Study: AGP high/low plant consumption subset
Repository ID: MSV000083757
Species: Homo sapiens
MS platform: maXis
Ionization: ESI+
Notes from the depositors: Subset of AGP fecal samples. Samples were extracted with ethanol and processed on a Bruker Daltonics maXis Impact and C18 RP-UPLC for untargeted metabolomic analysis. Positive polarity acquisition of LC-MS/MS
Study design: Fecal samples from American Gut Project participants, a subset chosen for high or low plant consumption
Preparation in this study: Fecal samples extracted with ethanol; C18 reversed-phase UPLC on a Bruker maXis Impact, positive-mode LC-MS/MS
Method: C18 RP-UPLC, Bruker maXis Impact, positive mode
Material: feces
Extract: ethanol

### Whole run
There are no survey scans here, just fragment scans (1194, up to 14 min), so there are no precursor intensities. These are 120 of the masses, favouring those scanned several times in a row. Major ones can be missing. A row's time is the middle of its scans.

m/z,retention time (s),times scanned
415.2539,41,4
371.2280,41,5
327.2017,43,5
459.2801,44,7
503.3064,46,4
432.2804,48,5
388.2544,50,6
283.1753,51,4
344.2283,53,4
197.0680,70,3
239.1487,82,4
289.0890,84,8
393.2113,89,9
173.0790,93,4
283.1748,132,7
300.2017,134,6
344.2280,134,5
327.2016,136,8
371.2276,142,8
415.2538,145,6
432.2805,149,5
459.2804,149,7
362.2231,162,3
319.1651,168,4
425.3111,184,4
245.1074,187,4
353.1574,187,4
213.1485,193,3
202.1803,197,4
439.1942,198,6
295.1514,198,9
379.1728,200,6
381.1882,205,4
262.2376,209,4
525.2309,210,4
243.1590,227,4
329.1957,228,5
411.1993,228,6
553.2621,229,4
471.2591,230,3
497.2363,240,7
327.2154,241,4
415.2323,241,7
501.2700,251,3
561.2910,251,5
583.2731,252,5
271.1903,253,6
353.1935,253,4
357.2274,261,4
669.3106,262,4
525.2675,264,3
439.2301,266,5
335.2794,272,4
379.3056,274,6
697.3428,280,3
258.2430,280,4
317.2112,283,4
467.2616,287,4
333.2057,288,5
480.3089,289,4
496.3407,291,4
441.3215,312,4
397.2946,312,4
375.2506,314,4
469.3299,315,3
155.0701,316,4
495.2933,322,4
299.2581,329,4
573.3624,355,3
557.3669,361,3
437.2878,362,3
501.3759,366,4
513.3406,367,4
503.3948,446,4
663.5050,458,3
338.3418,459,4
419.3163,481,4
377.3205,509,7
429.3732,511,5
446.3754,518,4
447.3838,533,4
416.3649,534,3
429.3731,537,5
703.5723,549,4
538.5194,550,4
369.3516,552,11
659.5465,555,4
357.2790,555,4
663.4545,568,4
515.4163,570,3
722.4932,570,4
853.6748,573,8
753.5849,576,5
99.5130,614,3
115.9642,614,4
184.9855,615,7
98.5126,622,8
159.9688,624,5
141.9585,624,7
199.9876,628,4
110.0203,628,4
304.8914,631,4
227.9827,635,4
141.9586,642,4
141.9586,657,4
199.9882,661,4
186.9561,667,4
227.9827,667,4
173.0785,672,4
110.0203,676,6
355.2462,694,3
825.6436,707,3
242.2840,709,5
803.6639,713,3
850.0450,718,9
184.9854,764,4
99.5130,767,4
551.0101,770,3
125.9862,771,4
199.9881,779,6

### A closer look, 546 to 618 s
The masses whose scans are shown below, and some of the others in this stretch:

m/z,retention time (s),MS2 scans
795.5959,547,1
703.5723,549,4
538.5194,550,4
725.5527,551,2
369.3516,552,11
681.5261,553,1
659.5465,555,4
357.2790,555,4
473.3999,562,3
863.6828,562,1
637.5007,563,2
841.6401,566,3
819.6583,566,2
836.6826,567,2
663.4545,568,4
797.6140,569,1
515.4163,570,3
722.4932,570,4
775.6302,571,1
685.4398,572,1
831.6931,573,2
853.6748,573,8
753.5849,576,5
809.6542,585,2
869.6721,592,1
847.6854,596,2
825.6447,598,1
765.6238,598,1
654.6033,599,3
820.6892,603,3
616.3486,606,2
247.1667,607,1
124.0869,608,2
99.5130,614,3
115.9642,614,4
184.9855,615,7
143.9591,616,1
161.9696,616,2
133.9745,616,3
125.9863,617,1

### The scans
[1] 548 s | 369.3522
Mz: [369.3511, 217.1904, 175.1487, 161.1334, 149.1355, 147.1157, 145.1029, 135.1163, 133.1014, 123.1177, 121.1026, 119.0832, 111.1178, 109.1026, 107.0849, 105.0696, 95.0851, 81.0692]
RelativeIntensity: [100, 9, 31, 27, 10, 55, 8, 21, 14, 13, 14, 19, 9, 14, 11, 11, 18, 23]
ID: The ion is C27H45+. This scan alone may not settle the call. (p = 0.98).
Peak assignments: 369.3511 C27H45+ (precursor) | 175.1487 C13H19+ | 161.1334 C12H17+ | 135.1163 C10H15+ | 133.1014 C10H13+ | 123.1177 C9H15+ | 111.1178 C8H15+ | 107.0849 C8H11+ | 105.0696 C8H9+ | 95.0851 C7H11+ | 81.0692 C6H9+

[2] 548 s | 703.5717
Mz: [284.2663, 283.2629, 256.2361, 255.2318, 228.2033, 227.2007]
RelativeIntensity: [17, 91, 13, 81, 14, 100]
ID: Likely CCCCCCCCCCCCCCCC(=O)OCCOCCOCCOCCOCCOCCOC(=O)CCCCCCCCCCC or a close isomer (C40H78O9, [M+H]+). (p = 0.72).
Peak assignments: 283.2629 C18H35O2+ | 255.2318 C16H31O2+ | 227.2007 C14H27O2+

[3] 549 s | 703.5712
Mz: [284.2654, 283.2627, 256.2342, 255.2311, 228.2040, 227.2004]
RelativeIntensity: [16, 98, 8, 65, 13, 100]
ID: Likely CCCCCCCCCCCCCCCC(=O)OCCOCCOCCOCCOCCOCCOC(=O)CCCCCCCCCCC or a close isomer (C40H78O9, [M+H]+). (p = 0.72).
Peak assignments: 283.2627 C18H35O2+ | 255.2311 C16H31O2+ | 227.2004 C14H27O2+

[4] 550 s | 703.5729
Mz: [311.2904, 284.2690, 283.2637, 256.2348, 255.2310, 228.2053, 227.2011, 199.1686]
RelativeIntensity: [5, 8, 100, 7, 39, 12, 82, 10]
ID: Likely CCCCCCCCCCCCCCCC(=O)OCCOCCOCCOCCOCCOCCOC(=O)CCCCCCCCCCC or a close isomer (C40H78O9, [M+H]+). (p = 0.72).
Peak assignments: 283.2637 C18H35O2+ | 255.2310 C16H31O2+ | 227.2011 C14H27O2+ | 199.1686 C12H23O2+

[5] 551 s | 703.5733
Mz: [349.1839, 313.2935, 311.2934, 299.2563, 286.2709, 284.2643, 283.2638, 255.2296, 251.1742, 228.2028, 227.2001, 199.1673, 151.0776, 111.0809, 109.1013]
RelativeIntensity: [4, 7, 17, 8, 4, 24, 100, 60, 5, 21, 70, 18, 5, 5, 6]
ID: Small ions: 111.0809 C7H11O+, 109.1013 C8H13+.

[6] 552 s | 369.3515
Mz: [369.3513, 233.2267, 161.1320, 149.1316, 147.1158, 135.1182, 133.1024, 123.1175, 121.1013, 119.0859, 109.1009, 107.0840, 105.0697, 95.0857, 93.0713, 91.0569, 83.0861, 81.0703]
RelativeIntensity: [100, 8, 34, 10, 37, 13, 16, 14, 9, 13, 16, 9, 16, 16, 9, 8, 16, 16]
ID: The ion is C27H45+. (p = 0.98).
Peak assignments: 369.3513 C27H45+ (precursor) | 233.2267 C17H29+ | 161.1320 C12H17+ | 123.1175 C9H15+ | 121.1013 C9H13+ | 119.0859 C9H11+ | 109.1009 C8H13+ | 105.0697 C8H9+ | 95.0857 C7H11+ | 83.0861 C6H11+ | 81.0703 C6H9+
Ranked candidates: CC(C)CCCC(C)C1CCC2C3C=CC4=CCCCC4(C)C3CCC12C as [M+H]+ (0.12) | Cholesterol, CC(C)CCCC(C)C1CCC2C3CC=C4CC(O)CCC4(C)C3CCC12C as [M+H-H2O]+ (0.09) | Cholesta-3,5-diene, CC(C)CCCC(C)C1CCC2C3CC=C4C=CCCC4(C)C3CCC12C as [M+H]+ (0.07) | not listed (0.72)

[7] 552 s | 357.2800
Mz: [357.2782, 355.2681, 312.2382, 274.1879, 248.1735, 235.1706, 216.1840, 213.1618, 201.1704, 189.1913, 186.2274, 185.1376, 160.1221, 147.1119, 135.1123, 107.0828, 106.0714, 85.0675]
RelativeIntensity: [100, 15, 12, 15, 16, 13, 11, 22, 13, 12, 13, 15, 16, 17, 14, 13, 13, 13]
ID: The ion is C24H37O2+. This scan alone may not settle the call. Much of the strong signal is not assigned to this ion.

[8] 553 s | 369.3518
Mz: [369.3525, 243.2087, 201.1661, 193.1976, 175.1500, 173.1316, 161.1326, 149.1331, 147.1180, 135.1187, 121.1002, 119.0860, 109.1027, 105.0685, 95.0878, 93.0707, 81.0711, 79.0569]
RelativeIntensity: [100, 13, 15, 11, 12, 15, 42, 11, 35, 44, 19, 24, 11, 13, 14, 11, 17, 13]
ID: The ion is C27H45+. This scan alone may not settle the call.

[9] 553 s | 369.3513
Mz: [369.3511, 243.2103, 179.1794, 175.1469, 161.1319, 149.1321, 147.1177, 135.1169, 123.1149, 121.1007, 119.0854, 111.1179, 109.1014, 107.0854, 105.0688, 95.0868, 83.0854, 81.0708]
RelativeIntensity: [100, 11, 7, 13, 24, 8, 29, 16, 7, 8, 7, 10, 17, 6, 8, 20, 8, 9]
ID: [M+H-2H2O]+ of C27H48O2; a weak lead is 5-beta-cholestan-3-beta,6-beta-diol, CC(C)CCCC(C)C1CCC2C3CC(O)C4CC(O)CCC4(C)C3CCC12C or something close to it. (p = 0.67). Class: Steroids and steroid derivatives.
Peak assignments: 369.3511 C27H45+ (precursor) | 243.2103 C18H27+ | 179.1794 C13H23+ | 161.1319 C12H17+ | 149.1321 C11H17+ | 147.1177 C11H15+ | 135.1169 C10H15+ | 121.1007 C9H13+ | 119.0854 C9H11+ | 111.1179 C8H15+ | 109.1014 C8H13+ | 107.0854 C8H11+ | 83.0854 C6H11+ | 81.0708 C6H9+

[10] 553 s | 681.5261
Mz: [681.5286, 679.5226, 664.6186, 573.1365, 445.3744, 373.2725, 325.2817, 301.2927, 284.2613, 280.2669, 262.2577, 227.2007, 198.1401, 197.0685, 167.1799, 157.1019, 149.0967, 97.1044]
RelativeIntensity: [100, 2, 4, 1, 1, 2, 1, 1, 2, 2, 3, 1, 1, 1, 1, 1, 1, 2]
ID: Small ions: 167.1799 C12H23+, 157.1019 C12H13+, 149.0967 C10H13O+.

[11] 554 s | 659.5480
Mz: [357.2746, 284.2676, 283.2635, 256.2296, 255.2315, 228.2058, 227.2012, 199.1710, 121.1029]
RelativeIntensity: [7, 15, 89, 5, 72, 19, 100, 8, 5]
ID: Likely CCCCCCCCCCCCCCCC(=O)OCCOCCOCCOCCOCCOC(=O)CCCCCCCCCCC or a close isomer (C38H74O8, [M+H]+). (p = 0.70).
Peak assignments: 283.2635 C18H35O2+ | 255.2315 C16H31O2+ | 227.2012 C14H27O2+

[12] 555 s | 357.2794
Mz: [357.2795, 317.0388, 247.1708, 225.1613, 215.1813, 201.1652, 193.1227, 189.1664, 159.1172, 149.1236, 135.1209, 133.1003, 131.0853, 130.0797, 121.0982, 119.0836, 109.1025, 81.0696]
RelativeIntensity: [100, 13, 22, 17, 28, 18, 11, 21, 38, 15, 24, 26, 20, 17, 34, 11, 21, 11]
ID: The ion is C24H37O2+.

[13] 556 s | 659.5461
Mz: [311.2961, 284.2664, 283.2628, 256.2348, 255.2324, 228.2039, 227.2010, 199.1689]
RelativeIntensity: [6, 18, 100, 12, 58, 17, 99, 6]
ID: Likely CCCCCCCCCCCCCCCC(=O)OCCOCCOCCOCCOCCOC(=O)CCCCCCCCCCC or a close isomer (C38H74O8, [M+H]+). (p = 0.72).
Peak assignments: 311.2961 C20H39O2+ | 283.2628 C18H35O2+ | 255.2324 C16H31O2+ | 227.2010 C14H27O2+ | 199.1689 C12H23O2+

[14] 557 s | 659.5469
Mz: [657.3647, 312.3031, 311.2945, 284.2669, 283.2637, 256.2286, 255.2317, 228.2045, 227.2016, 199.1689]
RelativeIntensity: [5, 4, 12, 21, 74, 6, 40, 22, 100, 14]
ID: [M+H]+ of C38H74O8; a weak lead is CCCCCCCCCCCCCCCC(=O)OCCOCCOCCOCCOCCOC(=O)CCCCCCCCCCC or something close to it. (p = 0.70).
Peak assignments: 311.2945 C20H39O2+ | 283.2637 C18H35O2+ | 255.2317 C16H31O2+ | 227.2016 C14H27O2+ | 199.1689 C12H23O2+

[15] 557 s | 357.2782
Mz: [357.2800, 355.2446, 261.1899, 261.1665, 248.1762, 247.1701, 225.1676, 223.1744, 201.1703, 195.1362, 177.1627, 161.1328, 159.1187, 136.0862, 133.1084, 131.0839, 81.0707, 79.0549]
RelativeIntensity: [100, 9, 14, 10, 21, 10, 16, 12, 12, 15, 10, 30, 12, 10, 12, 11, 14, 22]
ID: Best ion formula, uncertain: C24H37O2+.

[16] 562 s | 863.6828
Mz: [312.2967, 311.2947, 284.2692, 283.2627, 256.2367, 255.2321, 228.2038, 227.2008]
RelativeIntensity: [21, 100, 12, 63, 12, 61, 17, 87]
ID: Best ion formula, uncertain: C48H95O12+. Another ion of the same compound would help confirm this. (p = 0.56).
Peak assignments: 311.2947 C20H39O2+ | 283.2627 C18H35O2+ | 255.2321 C16H31O2+ | 227.2008 C14H27O2+

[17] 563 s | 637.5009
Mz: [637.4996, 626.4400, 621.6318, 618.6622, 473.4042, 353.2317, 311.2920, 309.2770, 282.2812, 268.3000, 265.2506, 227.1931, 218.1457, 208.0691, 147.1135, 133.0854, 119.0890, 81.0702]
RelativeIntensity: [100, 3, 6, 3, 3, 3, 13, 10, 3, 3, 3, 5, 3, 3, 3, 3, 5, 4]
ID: Small ions: 147.1135 C6H15N2O2+, 81.0702 C6H9+.

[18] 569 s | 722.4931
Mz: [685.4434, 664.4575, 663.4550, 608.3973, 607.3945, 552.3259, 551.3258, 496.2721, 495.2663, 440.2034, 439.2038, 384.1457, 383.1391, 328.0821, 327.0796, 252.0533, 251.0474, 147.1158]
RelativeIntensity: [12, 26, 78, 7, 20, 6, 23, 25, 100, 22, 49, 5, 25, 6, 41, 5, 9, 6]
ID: Best ion formula, uncertain: C44H69NO5P+. (p = 0.58).
Peak assignments: 663.4550 C42H64O4P+ (C2H5NO lost) | 552.3259 C33H47NO4P+ | 495.2663 C30H40O4P+ | 439.2038 C26H32O4P+ | 251.0474 C12H12O4P+

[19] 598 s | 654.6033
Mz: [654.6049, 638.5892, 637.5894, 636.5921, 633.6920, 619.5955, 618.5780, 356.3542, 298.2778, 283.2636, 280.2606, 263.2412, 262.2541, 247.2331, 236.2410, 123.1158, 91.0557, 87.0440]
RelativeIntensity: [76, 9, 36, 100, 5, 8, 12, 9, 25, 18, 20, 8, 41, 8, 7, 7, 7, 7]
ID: Likely formula C40H79NO5 ([M+H]+, ion C40H80NO5+). (p = 0.83).
Peak assignments: 654.6049 C40H80NO5+ (precursor) | 636.5921 C40H78NO4+ (H2O lost) | 356.3542 C22H46NO2+ | 283.2636 C18H35O2+ | 262.2541 C18H32N+ | 87.0440 C4H7O2+

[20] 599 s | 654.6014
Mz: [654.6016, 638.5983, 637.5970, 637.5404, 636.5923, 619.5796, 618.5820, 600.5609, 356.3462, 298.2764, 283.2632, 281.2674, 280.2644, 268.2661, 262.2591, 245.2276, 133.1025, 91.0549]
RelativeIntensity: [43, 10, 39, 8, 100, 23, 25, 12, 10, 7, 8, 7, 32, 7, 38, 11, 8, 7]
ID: A weak lead: Cer 40:1;O4, C40H79NO5, [M+H]+. (p = 0.65).
Peak assignments: 654.6016 C40H80NO5+ (precursor) | 636.5923 C40H78NO4+ (H2O lost) | 618.5820 C40H76NO3+ (2 H2O lost) | 283.2632 C18H35O2+ | 280.2644 C18H34NO+ | 245.2276 C18H29+ | 91.0549 C7H7+

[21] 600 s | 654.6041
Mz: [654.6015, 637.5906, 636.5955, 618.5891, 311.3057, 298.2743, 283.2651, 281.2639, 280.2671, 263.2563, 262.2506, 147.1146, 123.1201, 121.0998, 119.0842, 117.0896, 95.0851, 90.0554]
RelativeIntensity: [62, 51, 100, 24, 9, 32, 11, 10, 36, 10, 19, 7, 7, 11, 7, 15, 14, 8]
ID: Likely formula C40H79NO5 ([M+H]+, ion C40H80NO5+).

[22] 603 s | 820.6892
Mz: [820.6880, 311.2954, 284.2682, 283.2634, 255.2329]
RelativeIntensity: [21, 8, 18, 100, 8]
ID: Best ion formula, uncertain: C46H94NO10+. (p = 0.70).
Peak assignments: 820.6880 C46H94NO10+ (precursor) | 311.2954 C20H39O2+ | 283.2634 C18H35O2+ | 255.2329 C16H31O2+
Ranked candidates for C46H90O10 [M+NH4]+: CCCCCCCCCCCCCCCC(=O)OCCOCCOCCOCCOCCOCCOCCOC(=O)CCCCCCCCCCCCCCC (0.53) | not listed (0.47)

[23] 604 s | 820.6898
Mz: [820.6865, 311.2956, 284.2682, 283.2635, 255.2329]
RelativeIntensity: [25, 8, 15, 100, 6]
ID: Best ion formula, uncertain: C46H94NO10+. (p = 0.70).
Peak assignments: 820.6865 C46H94NO10+ (precursor) | 311.2956 C20H39O2+ | 283.2635 C18H35O2+ | 255.2329 C16H31O2+
Ranked candidates for C46H90O10 [M+NH4]+: CCCCCCCCCCCCCCCC(=O)OCCOCCOCCOCCOCCOCCOCCOC(=O)CCCCCCCCCCCCCCC (0.53) | not listed (0.47)

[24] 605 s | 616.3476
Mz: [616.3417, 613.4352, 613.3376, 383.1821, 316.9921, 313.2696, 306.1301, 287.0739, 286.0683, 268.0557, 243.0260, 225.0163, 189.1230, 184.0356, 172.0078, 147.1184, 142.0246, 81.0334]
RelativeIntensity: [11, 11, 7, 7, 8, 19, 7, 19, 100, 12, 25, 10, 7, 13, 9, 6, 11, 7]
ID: Best ion formula, uncertain: C27H55NO12P+. This scan alone may not settle the call. (p = 0.75).
Peak assignments: 616.3417 C27H55NO12P+ (precursor) | 383.1821 C16H32O8P+ | 286.0683 C8H17NO8P+ | 243.0260 C6H12O8P+ | 225.0163 C6H10O7P+ | 81.0334 C5H5O+

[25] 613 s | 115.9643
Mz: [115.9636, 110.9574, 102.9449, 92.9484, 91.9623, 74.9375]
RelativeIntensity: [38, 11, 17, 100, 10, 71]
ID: Likely inorganic or metal-containing ion. (p = 0.80)

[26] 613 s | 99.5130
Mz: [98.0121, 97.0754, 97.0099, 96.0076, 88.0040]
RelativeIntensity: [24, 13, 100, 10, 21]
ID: Unknown.

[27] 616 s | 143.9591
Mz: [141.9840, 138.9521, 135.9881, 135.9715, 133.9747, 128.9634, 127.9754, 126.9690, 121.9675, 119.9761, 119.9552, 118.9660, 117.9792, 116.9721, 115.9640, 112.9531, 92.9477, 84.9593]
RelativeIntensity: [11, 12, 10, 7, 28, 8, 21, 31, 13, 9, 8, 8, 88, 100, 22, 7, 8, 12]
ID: Likely inorganic or metal-containing ion. (p = 0.80)

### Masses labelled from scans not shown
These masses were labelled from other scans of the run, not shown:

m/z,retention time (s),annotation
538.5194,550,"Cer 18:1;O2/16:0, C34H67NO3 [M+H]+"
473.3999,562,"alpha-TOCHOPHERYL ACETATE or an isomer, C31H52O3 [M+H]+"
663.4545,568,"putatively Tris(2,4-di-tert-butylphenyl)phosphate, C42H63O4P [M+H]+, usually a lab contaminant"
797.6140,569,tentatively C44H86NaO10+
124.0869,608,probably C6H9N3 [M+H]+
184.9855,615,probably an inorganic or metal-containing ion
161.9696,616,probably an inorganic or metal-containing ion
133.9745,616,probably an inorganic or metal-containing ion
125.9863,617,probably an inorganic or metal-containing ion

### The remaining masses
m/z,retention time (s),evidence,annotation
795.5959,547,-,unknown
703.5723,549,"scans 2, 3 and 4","likely CCCCCCCCCCCCCCCC(=O)OCCOCCOCCOCCOCCOCCOC(=O)CCCCCCCCCCC or an isomer, C40H78O9 [M+H]+, usually a lab contaminant"
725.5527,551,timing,"probably [M+Na]+ of the molecule that gives 703.5723 (C40H78O9), usually a lab contaminant"
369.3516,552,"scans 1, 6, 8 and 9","tentatively 5-beta-cholestan-3-beta,6-beta-diol or an isomer, C27H48O2 [M+H-2H2O]+"
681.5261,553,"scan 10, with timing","probably [M+Na]+ of the molecule that gives 659.5465 (C38H74O8), usually a lab contaminant"
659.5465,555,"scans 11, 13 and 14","likely CCCCCCCCCCCCCCCC(=O)OCCOCCOCCOCCOCCOC(=O)CCCCCCCCCCC or an isomer, C38H74O8 [M+H]+, usually a lab contaminant"
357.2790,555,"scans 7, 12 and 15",probably C24H37O2+ (the spectrum may be mixed)
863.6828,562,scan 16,tentatively C48H95O12+
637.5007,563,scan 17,unknown
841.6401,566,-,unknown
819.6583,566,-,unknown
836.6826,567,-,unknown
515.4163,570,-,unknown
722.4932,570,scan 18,tentatively C44H69NO5P+
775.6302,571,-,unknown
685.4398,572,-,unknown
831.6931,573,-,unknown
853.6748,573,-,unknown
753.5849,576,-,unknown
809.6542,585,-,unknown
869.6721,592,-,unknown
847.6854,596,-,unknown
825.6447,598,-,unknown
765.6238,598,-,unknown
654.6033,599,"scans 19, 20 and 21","tentatively Cer 40:1;O4, C40H79NO5 [M+H]+"
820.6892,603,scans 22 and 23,tentatively C46H94NO10+
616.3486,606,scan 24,tentatively C27H55NO12P+
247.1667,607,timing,probably [2M+H]+ of the molecule that gives 124.0869 (C6H9N3)
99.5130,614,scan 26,unknown
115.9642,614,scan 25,probably an inorganic or metal-containing ion
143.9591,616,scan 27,probably an inorganic or metal-containing ion

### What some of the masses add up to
- At 549 s, 2 masses probably come from one molecule, likely CCCCCCCCCCCCCCCC(=O)OCCOCCOCCOCCOCCOCCOC(=O)CCCCCCCCCCC or an isomer (C40H78O9), usually a lab contaminant: 703.5723 [M+H]+ and 725.5527 [M+Na]+.
- At 555 s, 2 masses probably come from one molecule, likely CCCCCCCCCCCCCCCC(=O)OCCOCCOCCOCCOCCOC(=O)CCCCCCCCCCC or an isomer (C38H74O8), usually a lab contaminant: 659.5465 [M+H]+ and 681.5261 [M+Na]+.
- At 608 s, 2 masses probably come from one molecule, C6H9N3: 124.0869 [M+H]+ and 247.1667 [2M+H]+.